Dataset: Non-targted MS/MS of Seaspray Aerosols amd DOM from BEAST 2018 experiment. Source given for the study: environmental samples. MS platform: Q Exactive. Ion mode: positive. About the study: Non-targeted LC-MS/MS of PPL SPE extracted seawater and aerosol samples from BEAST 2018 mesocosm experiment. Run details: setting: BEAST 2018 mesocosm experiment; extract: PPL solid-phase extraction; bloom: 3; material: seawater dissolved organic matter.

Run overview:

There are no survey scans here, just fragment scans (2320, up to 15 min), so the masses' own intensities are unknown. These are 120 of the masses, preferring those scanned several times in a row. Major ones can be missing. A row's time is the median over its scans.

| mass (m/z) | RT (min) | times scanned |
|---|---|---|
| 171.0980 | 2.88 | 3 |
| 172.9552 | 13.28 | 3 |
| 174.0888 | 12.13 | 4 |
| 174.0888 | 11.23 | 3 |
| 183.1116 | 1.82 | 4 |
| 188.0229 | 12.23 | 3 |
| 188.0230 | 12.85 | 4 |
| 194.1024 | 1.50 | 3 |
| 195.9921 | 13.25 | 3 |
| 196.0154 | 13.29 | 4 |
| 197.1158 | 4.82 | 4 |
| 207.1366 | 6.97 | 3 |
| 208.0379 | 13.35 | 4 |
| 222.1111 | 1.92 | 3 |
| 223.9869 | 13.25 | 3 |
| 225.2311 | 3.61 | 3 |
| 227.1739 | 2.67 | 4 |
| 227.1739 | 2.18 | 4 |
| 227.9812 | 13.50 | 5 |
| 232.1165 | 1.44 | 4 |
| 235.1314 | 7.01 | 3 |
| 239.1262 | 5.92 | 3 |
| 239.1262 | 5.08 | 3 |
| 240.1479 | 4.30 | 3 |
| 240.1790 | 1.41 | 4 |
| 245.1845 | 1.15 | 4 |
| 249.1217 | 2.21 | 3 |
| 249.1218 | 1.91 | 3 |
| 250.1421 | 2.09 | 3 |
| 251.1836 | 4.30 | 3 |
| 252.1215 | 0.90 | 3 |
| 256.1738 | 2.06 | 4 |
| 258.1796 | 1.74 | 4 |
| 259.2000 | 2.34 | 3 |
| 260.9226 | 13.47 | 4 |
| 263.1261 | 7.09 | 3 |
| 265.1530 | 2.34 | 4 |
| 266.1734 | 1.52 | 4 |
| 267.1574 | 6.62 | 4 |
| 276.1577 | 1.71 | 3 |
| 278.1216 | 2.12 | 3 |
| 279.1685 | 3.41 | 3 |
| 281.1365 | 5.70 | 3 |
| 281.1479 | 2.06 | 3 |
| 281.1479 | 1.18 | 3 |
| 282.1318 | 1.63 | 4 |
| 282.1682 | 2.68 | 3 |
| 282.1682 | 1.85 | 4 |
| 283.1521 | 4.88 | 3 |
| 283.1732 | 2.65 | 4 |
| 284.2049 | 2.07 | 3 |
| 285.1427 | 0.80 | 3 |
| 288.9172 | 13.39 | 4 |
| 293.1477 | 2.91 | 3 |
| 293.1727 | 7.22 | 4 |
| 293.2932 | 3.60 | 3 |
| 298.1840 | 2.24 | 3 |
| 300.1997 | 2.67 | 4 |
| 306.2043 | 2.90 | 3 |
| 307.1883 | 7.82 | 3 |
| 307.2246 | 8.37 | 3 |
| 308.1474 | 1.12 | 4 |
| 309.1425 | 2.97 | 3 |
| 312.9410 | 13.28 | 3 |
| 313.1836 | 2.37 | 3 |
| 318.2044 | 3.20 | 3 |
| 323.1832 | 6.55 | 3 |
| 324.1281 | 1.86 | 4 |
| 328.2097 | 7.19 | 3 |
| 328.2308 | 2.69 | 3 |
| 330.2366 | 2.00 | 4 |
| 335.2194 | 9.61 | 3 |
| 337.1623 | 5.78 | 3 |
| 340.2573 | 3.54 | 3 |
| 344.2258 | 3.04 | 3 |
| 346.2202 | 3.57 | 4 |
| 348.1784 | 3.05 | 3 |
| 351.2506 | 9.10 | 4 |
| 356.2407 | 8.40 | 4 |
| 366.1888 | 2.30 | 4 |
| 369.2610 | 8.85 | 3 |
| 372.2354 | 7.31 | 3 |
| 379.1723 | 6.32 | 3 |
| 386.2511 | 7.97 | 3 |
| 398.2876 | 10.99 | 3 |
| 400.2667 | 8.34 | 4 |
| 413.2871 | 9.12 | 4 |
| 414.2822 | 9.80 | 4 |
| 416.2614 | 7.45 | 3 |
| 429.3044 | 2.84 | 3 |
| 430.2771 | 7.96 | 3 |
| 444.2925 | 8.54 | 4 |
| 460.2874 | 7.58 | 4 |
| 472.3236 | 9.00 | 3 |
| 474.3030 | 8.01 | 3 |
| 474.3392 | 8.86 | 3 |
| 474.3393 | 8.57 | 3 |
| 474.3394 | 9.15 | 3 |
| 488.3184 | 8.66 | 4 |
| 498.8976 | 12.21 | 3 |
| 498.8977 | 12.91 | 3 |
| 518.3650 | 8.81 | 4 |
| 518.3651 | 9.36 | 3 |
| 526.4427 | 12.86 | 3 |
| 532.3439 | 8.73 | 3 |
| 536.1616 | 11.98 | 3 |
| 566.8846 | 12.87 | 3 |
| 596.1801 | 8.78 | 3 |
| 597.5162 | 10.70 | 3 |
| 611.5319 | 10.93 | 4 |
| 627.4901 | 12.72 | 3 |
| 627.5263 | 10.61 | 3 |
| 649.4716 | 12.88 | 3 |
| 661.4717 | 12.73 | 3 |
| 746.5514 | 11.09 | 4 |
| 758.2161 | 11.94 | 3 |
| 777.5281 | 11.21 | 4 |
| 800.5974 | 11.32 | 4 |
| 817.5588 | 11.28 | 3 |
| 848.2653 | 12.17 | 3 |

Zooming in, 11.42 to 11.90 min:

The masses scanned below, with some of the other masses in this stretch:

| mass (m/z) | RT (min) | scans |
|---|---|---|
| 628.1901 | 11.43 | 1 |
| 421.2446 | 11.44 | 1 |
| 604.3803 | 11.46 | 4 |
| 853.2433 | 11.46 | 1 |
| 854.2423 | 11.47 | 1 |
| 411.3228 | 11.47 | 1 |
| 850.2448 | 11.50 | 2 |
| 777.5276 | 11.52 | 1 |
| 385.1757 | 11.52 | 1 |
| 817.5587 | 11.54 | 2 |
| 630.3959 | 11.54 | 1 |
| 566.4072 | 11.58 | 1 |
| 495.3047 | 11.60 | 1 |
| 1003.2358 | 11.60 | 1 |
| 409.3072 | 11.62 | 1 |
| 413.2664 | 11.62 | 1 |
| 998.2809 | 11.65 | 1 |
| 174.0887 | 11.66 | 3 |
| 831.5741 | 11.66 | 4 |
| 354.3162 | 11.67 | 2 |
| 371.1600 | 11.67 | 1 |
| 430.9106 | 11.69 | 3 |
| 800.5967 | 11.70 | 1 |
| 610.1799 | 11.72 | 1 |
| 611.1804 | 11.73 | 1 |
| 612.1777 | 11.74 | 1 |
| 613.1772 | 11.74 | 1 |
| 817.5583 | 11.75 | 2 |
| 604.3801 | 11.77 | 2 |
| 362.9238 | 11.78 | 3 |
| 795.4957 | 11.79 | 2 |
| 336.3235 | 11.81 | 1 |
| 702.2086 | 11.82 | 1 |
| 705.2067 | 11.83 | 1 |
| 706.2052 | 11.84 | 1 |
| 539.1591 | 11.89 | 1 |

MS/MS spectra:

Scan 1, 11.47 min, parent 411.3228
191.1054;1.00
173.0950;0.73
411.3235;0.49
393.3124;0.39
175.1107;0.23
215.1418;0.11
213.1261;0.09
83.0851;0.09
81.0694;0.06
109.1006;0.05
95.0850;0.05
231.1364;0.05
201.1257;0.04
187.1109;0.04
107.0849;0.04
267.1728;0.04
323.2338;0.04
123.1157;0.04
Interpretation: Ion formula C28H43O2+; adduct and structure open. (p = 1.00). Class: Steroids and steroid derivatives.
Annotated peaks:
- 81.0694: C6H9+
- 83.0851: C6H11+
- 95.0850: C7H11+
- 109.1006: C8H13+
- 173.0950: C12H13O+
- 175.1107: C12H15O+
- 187.1109: C13H15O+
- 191.1054: C12H15O2+
- 201.1257: C14H17O+
- 213.1261: C15H17O+ loss of C13H26O
- 215.1418: C15H19O+ loss of C13H24O
- 231.1364: C15H19O2+ loss of C13H24
- 393.3124: C28H41O+ loss of H2O
- 411.3235: C28H43O2+ precursor

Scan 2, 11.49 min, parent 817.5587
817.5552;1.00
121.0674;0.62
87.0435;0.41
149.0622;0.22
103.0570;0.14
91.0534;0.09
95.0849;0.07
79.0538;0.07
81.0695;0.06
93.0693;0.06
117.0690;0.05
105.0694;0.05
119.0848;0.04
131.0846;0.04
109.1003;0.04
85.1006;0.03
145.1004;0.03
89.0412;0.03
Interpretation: Low-mass fragments fit 145.1004 C11H13+, 131.0846 C10H11+, 119.0848 C9H11+, 117.0690 C9H9+, 109.1003 C8H13+, 105.0694 C8H9+, 95.0849 C7H11+, 93.0693 C7H9+, 91.0534 C7H7+, 87.0435 C4H7O2+, 85.1006 C6H13+, 81.0695 C6H9+, 79.0538 C6H7+.

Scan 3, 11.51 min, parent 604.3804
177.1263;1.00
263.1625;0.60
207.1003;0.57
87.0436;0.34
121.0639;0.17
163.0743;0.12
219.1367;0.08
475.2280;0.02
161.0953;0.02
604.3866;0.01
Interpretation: Likely Cc1cc(CCC(=O)OCCOCCOCCOC(=O)CCc2cc(C)c(O)c(C(C)(C)C)c2)cc(C(C)(C)C)c1O (C34H50O8, [M+NH4]+). (p = 0.85).
Annotated peaks:
- 87.0436: C4H7O2+
- 121.0639: C8H9O+
- 163.0743: C10H11O2+
- 177.1263: C12H17O+ from *Cc1cc(C)c(O)c(C(C)(C)C)c1
- 207.1003: C12H15O3+
- 219.1367: C14H19O2+ from *C(=O)CCc1cc(C)c(O)c(C(C)(C)C)c1
- 263.1625: C16H23O3+ from *CCOC(=O)CCc1cc(C)c(O)c(C(C)(C)C)c1
- 604.3866: C34H54NO8+ precursor
Chance of each structure for C34H50O8 [M+NH4]+:
- Cc1cc(CCC(=O)OCCOCCOCCOC(=O)CCc2cc(C)c(O)c(C(C)(C)C)c2)cc(C(C)(C)C)c1O 85%
- something else 15%

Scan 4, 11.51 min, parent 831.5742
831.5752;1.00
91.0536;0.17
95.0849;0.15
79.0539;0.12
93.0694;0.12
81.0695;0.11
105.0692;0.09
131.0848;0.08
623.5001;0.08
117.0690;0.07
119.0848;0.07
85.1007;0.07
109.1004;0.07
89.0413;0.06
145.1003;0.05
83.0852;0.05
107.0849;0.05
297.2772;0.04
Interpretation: Low-mass fragments fit 145.1003 C11H13+, 131.0848 C10H11+, 119.0848 C9H11+, 117.0690 C9H9+, 109.1004 C8H13+, 107.0849 C8H11+, 105.0692 C8H9+, 95.0849 C7H11+, 93.0694 C7H9+, 91.0536 C7H7+, 85.1007 C6H13+, 83.0852 C6H11+, 81.0695 C6H9+, 79.0539 C6H7+. Commonly read as 91.0536 (benzyl or tropylium), though other structures fit.

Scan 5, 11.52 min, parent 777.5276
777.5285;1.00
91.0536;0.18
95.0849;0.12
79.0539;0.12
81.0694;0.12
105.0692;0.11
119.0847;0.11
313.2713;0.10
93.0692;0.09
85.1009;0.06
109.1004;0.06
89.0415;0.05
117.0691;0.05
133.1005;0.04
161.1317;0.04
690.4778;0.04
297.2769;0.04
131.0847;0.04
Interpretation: Low-mass fragments fit 161.1317 C12H17+, 133.1005 C10H13+, 131.0847 C10H11+, 119.0847 C9H11+, 117.0691 C9H9+, 109.1004 C8H13+, 105.0692 C8H9+, 95.0849 C7H11+, 93.0692 C7H9+, 91.0536 C7H7+, 85.1009 C6H13+, 81.0694 C6H9+, 79.0539 C6H7+. Commonly read as 91.0536 (benzyl or tropylium), though other structures fit.

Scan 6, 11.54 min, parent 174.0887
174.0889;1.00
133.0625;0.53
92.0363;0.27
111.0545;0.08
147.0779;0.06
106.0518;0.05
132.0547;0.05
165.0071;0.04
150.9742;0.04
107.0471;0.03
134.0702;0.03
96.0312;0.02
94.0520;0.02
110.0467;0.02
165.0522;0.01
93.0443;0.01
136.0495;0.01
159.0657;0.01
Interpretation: Mass differences fit HCN to 147.0779. Low-mass fragments fit 134.0702 C7H8N3+, 132.0547 C7H6N3+.

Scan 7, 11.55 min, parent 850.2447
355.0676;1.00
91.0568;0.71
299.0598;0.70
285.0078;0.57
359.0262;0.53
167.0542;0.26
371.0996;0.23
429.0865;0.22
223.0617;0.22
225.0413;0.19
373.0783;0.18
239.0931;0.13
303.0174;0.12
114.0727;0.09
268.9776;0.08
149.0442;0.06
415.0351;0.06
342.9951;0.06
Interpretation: Likely siloxane background ion. (p = 0.95)

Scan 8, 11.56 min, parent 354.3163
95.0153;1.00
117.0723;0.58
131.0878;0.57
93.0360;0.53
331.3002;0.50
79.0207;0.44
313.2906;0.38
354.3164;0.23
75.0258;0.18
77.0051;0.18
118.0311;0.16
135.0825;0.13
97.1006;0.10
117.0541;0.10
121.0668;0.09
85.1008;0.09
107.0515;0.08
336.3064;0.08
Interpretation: Low-mass fragments fit 117.0541 C5H9O3+, 97.1006 C7H13+, 85.1008 C6H13+.

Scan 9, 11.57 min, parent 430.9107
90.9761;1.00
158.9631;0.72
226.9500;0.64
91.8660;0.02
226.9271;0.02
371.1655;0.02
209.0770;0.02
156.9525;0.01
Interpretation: Likely salt cluster ion. (p = 0.84)

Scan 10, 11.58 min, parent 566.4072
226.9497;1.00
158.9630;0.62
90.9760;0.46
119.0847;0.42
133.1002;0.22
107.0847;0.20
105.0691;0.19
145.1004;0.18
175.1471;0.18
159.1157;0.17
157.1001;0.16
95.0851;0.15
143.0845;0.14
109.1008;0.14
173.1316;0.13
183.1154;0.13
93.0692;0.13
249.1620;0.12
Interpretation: Low-mass fragments fit 173.1316 C13H17+, 159.1157 C12H15+, 157.1001 C12H13+, 145.1004 C11H13+, 143.0845 C11H11+, 133.1002 C10H13+, 119.0847 C9H11+, 109.1008 C8H13+, 107.0847 C8H11+, 105.0691 C8H9+, 95.0851 C7H11+, 93.0692 C7H9+.

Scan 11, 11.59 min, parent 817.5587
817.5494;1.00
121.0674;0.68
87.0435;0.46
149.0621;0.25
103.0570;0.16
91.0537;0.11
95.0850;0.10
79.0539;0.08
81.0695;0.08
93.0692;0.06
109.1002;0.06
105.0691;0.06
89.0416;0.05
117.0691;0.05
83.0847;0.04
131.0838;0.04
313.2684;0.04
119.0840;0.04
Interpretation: Low-mass fragments fit 117.0691 C9H9+, 109.1002 C8H13+, 105.0691 C8H9+, 95.0850 C7H11+, 93.0692 C7H9+, 91.0537 C7H7+, 87.0435 C4H7O2+, 83.0847 C6H11+, 81.0695 C6H9+, 79.0539 C6H7+. Commonly read as 91.0537 (benzyl or tropylium), though other structures fit.

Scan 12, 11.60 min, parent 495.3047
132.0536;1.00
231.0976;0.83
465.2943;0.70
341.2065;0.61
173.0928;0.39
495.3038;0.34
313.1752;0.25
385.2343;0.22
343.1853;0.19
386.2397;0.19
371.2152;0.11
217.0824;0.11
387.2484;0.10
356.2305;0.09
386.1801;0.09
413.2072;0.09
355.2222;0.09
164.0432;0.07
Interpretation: Ion C29H44NaO5+, likely [M+Na]+ of C29H44O5; structure open. (p = 0.91).
Annotated peaks:
- 173.0928: C10H14NaO+
- 217.0824: C11H14NaO3+
- 231.0976: C12H16NaO3+
- 313.1752: C18H26NaO3+ loss of C11H18O2
- 341.2065: C20H30NaO3+ loss of C9H14O2
- 343.1853: C19H28NaO4+ loss of C10H16O
- 355.2222: C21H32NaO3+ loss of C8H12O2
- 385.2343: C24H33O4+ loss of C5H11NaO
- 386.2397: C22H35NaO4+•
- 387.2484: C22H36NaO4+ loss of C7H8O
- 465.2943: C28H42NaO4+ loss of CH2O
- 495.3038: C29H44NaO5+ precursor

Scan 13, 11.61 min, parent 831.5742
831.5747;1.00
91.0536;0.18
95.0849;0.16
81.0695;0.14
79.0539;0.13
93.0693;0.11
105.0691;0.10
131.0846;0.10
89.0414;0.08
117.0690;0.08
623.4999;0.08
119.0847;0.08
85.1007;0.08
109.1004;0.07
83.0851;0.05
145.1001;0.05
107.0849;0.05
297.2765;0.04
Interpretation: Low-mass fragments fit 145.1001 C11H13+, 131.0846 C10H11+, 119.0847 C9H11+, 117.0690 C9H9+, 109.1004 C8H13+, 107.0849 C8H11+, 105.0691 C8H9+, 95.0849 C7H11+, 93.0693 C7H9+, 91.0536 C7H7+, 85.1007 C6H13+, 83.0851 C6H11+, 81.0695 C6H9+, 79.0539 C6H7+. Commonly read as 91.0536 (benzyl or tropylium), though other structures fit.

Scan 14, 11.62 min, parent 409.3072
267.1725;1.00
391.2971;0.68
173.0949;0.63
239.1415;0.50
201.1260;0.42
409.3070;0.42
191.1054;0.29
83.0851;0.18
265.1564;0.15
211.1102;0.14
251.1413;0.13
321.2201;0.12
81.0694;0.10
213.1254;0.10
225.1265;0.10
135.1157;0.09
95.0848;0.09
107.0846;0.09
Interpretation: Ion formula C28H41O2+; adduct and structure open. (p = 0.99).
Annotated peaks:
- 81.0694: C6H9+
- 83.0851: C6H11+
- 95.0848: C7H11+
- 107.0846: C8H11+
- 135.1157: C10H15+
- 173.0949: C12H13O+
- 191.1054: C12H15O2+
- 201.1260: C14H17O+
- 211.1102: C15H15O+ loss of C13H26O
- 213.1254: C15H17O+ loss of C13H24O
- 225.1265: C16H17O+ loss of C12H24O
- 239.1415: C17H19O+ loss of C11H22O
- 251.1413: C18H19O+ loss of C10H22O
- 265.1564: C19H21O+ loss of C9H20O
- 267.1725: C19H23O+ loss of C9H18O
- 321.2201: C23H29O+ loss of C5H12O
- 391.2971: C28H39O+ loss of H2O
- 409.3070: C28H41O2+ precursor

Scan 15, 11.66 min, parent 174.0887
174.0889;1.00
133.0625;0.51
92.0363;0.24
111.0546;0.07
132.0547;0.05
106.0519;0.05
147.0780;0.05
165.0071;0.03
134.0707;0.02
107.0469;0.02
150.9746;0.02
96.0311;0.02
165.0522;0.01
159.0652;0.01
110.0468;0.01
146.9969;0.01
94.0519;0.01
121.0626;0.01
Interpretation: Low-mass fragments fit 132.0547 C7H6N3+.

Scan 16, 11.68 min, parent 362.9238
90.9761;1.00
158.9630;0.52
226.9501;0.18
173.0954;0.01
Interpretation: Likely salt cluster ion. (p = 0.80)

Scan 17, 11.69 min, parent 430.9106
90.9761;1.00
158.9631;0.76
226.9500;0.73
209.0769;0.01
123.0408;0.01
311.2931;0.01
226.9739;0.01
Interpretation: Likely salt cluster ion. (p = 0.84)

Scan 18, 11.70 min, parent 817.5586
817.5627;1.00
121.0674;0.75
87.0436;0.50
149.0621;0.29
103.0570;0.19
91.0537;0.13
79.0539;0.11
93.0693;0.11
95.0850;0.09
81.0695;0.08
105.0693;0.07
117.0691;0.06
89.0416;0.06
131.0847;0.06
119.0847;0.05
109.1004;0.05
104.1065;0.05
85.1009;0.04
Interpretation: Low-mass fragments fit 131.0847 C10H11+, 119.0847 C9H11+, 117.0691 C9H9+, 109.1004 C8H13+, 105.0693 C8H9+, 104.1065 C5H14NO+, 95.0850 C7H11+, 93.0693 C7H9+, 91.0537 C7H7+, 87.0436 C4H7O2+, 85.1009 C6H13+, 81.0695 C6H9+, 79.0539 C6H7+. Commonly read as 91.0537 (benzyl or tropylium), though other structures fit.

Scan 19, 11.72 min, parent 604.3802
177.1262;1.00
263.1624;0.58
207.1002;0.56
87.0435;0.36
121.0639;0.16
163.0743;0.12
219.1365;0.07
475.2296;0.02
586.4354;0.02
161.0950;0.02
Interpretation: Likely Cc1cc(CCC(=O)OCCOCCOCCOC(=O)CCc2cc(C)c(O)c(C(C)(C)C)c2)cc(C(C)(C)C)c1O (C34H50O8, [M+NH4]+). (p = 0.85).
Annotated peaks:
- 87.0435: C4H7O2+
- 121.0639: C8H9O+
- 163.0743: C10H11O2+
- 177.1262: C12H17O+ from *Cc1cc(C)c(O)c(C(C)(C)C)c1
- 207.1002: C12H15O3+
- 219.1365: C14H19O2+ from *C(=O)CCc1cc(C)c(O)c(C(C)(C)C)c1
- 263.1624: C16H23O3+ from *CCOC(=O)CCc1cc(C)c(O)c(C(C)(C)C)c1
Chance of each structure for C34H50O8 [M+NH4]+:
- Cc1cc(CCC(=O)OCCOCCOCCOC(=O)CCc2cc(C)c(O)c(C(C)(C)C)c2)cc(C(C)(C)C)c1O 85%
- something else 15%

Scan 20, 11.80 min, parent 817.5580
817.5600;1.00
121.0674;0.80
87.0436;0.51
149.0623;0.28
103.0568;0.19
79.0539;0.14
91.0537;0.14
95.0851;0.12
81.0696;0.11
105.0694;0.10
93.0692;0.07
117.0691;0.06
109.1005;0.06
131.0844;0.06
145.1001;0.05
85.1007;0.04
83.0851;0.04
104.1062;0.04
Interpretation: Low-mass fragments fit 145.1001 C11H13+, 131.0844 C10H11+, 117.0691 C9H9+, 109.1005 C8H13+, 105.0694 C8H9+, 104.1062 C5H14NO+, 95.0851 C7H11+, 93.0692 C7H9+, 91.0537 C7H7+, 87.0436 C4H7O2+, 85.1007 C6H13+, 83.0851 C6H11+, 81.0696 C6H9+, 79.0539 C6H7+. Commonly read as 91.0537 (benzyl or tropylium), though other structures fit.

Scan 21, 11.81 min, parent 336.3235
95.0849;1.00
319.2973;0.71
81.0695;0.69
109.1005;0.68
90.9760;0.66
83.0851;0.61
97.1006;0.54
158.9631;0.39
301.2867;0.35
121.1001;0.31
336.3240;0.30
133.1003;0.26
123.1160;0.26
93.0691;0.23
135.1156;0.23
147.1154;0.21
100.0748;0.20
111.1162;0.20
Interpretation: Ion C22H42NO+, likely [M+H]+ of C22H41NO; structure open. (p = 0.94).
Annotated peaks:
- 81.0695: C6H9+
- 83.0851: C6H11+
- 93.0691: C7H9+
- 95.0849: C7H11+
- 97.1006: C7H13+
- 100.0748: C5H10NO+
- 109.1005: C8H13+
- 111.1162: C8H15+
- 121.1001: C9H13+
- 123.1160: C9H15+
- 133.1003: C10H13+
- 135.1156: C10H15+
- 147.1154: C11H15+
- 301.2867: C22H37+ loss of H2O + NH3
- 319.2973: C22H39O+ loss of NH3
- 336.3240: C22H42NO+ precursor

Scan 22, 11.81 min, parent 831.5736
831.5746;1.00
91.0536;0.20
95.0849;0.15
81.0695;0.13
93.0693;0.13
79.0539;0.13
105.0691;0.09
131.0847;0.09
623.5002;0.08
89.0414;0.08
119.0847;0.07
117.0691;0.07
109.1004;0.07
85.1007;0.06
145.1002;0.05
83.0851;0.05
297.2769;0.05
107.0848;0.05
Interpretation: Low-mass fragments fit 145.1002 C11H13+, 131.0847 C10H11+, 119.0847 C9H11+, 117.0691 C9H9+, 109.1004 C8H13+, 107.0848 C8H11+, 105.0691 C8H9+, 95.0849 C7H11+, 93.0693 C7H9+, 91.0536 C7H7+, 85.1007 C6H13+, 83.0851 C6H11+, 81.0695 C6H9+, 79.0539 C6H7+. Commonly read as 91.0536 (benzyl or tropylium), though other structures fit.

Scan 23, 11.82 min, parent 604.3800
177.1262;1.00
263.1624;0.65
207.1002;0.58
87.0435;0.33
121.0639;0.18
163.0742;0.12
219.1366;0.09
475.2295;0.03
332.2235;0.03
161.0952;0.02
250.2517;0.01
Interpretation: Likely Cc1cc(CCC(=O)OCCOCCOCCOC(=O)CCc2cc(C)c(O)c(C(C)(C)C)c2)cc(C(C)(C)C)c1O (C34H50O8, [M+NH4]+). (p = 0.85).
Annotated peaks:
- 87.0435: C4H7O2+
- 121.0639: C8H9O+
- 163.0742: C10H11O2+
- 177.1262: C12H17O+ from *Cc1cc(C)c(O)c(C(C)(C)C)c1
- 207.1002: C12H15O3+
- 219.1366: C14H19O2+ from *C(=O)CCc1cc(C)c(O)c(C(C)(C)C)c1
- 263.1624: C16H23O3+ from *CCOC(=O)CCc1cc(C)c(O)c(C(C)(C)C)c1
Chance of each structure for C34H50O8 [M+NH4]+:
- Cc1cc(CCC(=O)OCCOCCOCCOC(=O)CCc2cc(C)c(O)c(C(C)(C)C)c2)cc(C(C)(C)C)c1O 85%
- something else 15%

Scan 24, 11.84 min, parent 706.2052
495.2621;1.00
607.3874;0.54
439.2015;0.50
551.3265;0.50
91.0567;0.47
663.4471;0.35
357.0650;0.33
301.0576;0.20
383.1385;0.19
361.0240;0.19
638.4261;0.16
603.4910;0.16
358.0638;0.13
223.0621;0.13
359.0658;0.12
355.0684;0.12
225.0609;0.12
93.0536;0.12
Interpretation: Low-mass fragments fit 93.0536 C3H9O3+.

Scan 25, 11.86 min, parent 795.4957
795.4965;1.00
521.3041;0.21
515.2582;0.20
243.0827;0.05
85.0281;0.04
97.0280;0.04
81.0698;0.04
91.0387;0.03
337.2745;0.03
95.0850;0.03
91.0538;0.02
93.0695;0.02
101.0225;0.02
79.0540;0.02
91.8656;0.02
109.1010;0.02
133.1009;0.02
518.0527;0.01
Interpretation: Low-mass fragments fit 101.0225 C4H5O3+, 97.0280 C5H5O2+, 95.0850 C7H11+, 93.0695 C7H9+, 91.0538 C7H7+, 91.0387 C3H7O3+, 85.0281 C4H5O2+, 81.0698 C6H9+, 79.0540 C6H7+.

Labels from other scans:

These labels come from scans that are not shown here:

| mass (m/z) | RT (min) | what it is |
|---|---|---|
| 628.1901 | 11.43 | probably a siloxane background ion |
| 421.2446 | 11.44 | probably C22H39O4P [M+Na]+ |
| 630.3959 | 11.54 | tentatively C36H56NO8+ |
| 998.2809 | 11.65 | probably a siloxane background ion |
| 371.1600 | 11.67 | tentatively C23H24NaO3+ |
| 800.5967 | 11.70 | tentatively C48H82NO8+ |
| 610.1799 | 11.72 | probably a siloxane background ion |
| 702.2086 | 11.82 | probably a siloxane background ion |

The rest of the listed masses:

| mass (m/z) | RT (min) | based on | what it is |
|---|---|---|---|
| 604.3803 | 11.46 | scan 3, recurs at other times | likely Cc1cc(CCC(=O)OCCOCCOCCOC(=O)CCc2cc(C)c(O)c(C(C)(C)C)c2)cc(C(C)(C)C)c1O, C34H50O8 [M+NH4]+, usually a lab contaminant (perhaps background, or a peak's tail) |
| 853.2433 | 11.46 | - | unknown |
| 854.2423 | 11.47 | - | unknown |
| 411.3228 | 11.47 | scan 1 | C28H43O2+ |
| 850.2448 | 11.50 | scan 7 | probably a siloxane background ion |
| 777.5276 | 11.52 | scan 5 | unknown |
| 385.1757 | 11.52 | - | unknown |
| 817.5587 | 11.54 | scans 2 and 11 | unknown |
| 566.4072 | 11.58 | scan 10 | unknown |
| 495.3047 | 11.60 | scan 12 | probably C29H44O5 [M+Na]+ |
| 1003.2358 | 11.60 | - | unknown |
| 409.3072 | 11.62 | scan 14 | C28H41O2+ |
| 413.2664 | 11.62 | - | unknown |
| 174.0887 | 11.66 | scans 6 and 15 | unknown |
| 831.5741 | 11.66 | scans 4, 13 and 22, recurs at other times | unknown (perhaps background, or a peak's tail) |
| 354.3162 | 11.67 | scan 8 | unknown |
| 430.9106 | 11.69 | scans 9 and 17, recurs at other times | probably a salt cluster ion (perhaps background, or a peak's tail) |
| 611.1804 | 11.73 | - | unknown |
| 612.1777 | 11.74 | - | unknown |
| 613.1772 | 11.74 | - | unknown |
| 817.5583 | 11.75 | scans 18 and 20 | unknown |
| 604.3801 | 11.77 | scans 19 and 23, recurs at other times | likely Cc1cc(CCC(=O)OCCOCCOCCOC(=O)CCc2cc(C)c(O)c(C(C)(C)C)c2)cc(C(C)(C)C)c1O, C34H50O8 [M+NH4]+, usually a lab contaminant (perhaps background, or a peak's tail) |
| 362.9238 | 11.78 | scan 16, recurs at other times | probably a salt cluster ion (perhaps background, or a peak's tail) |
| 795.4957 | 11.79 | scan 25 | unknown |
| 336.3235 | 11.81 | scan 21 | probably C22H41NO [M+H]+ |
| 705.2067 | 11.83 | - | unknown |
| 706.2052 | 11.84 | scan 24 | unknown |
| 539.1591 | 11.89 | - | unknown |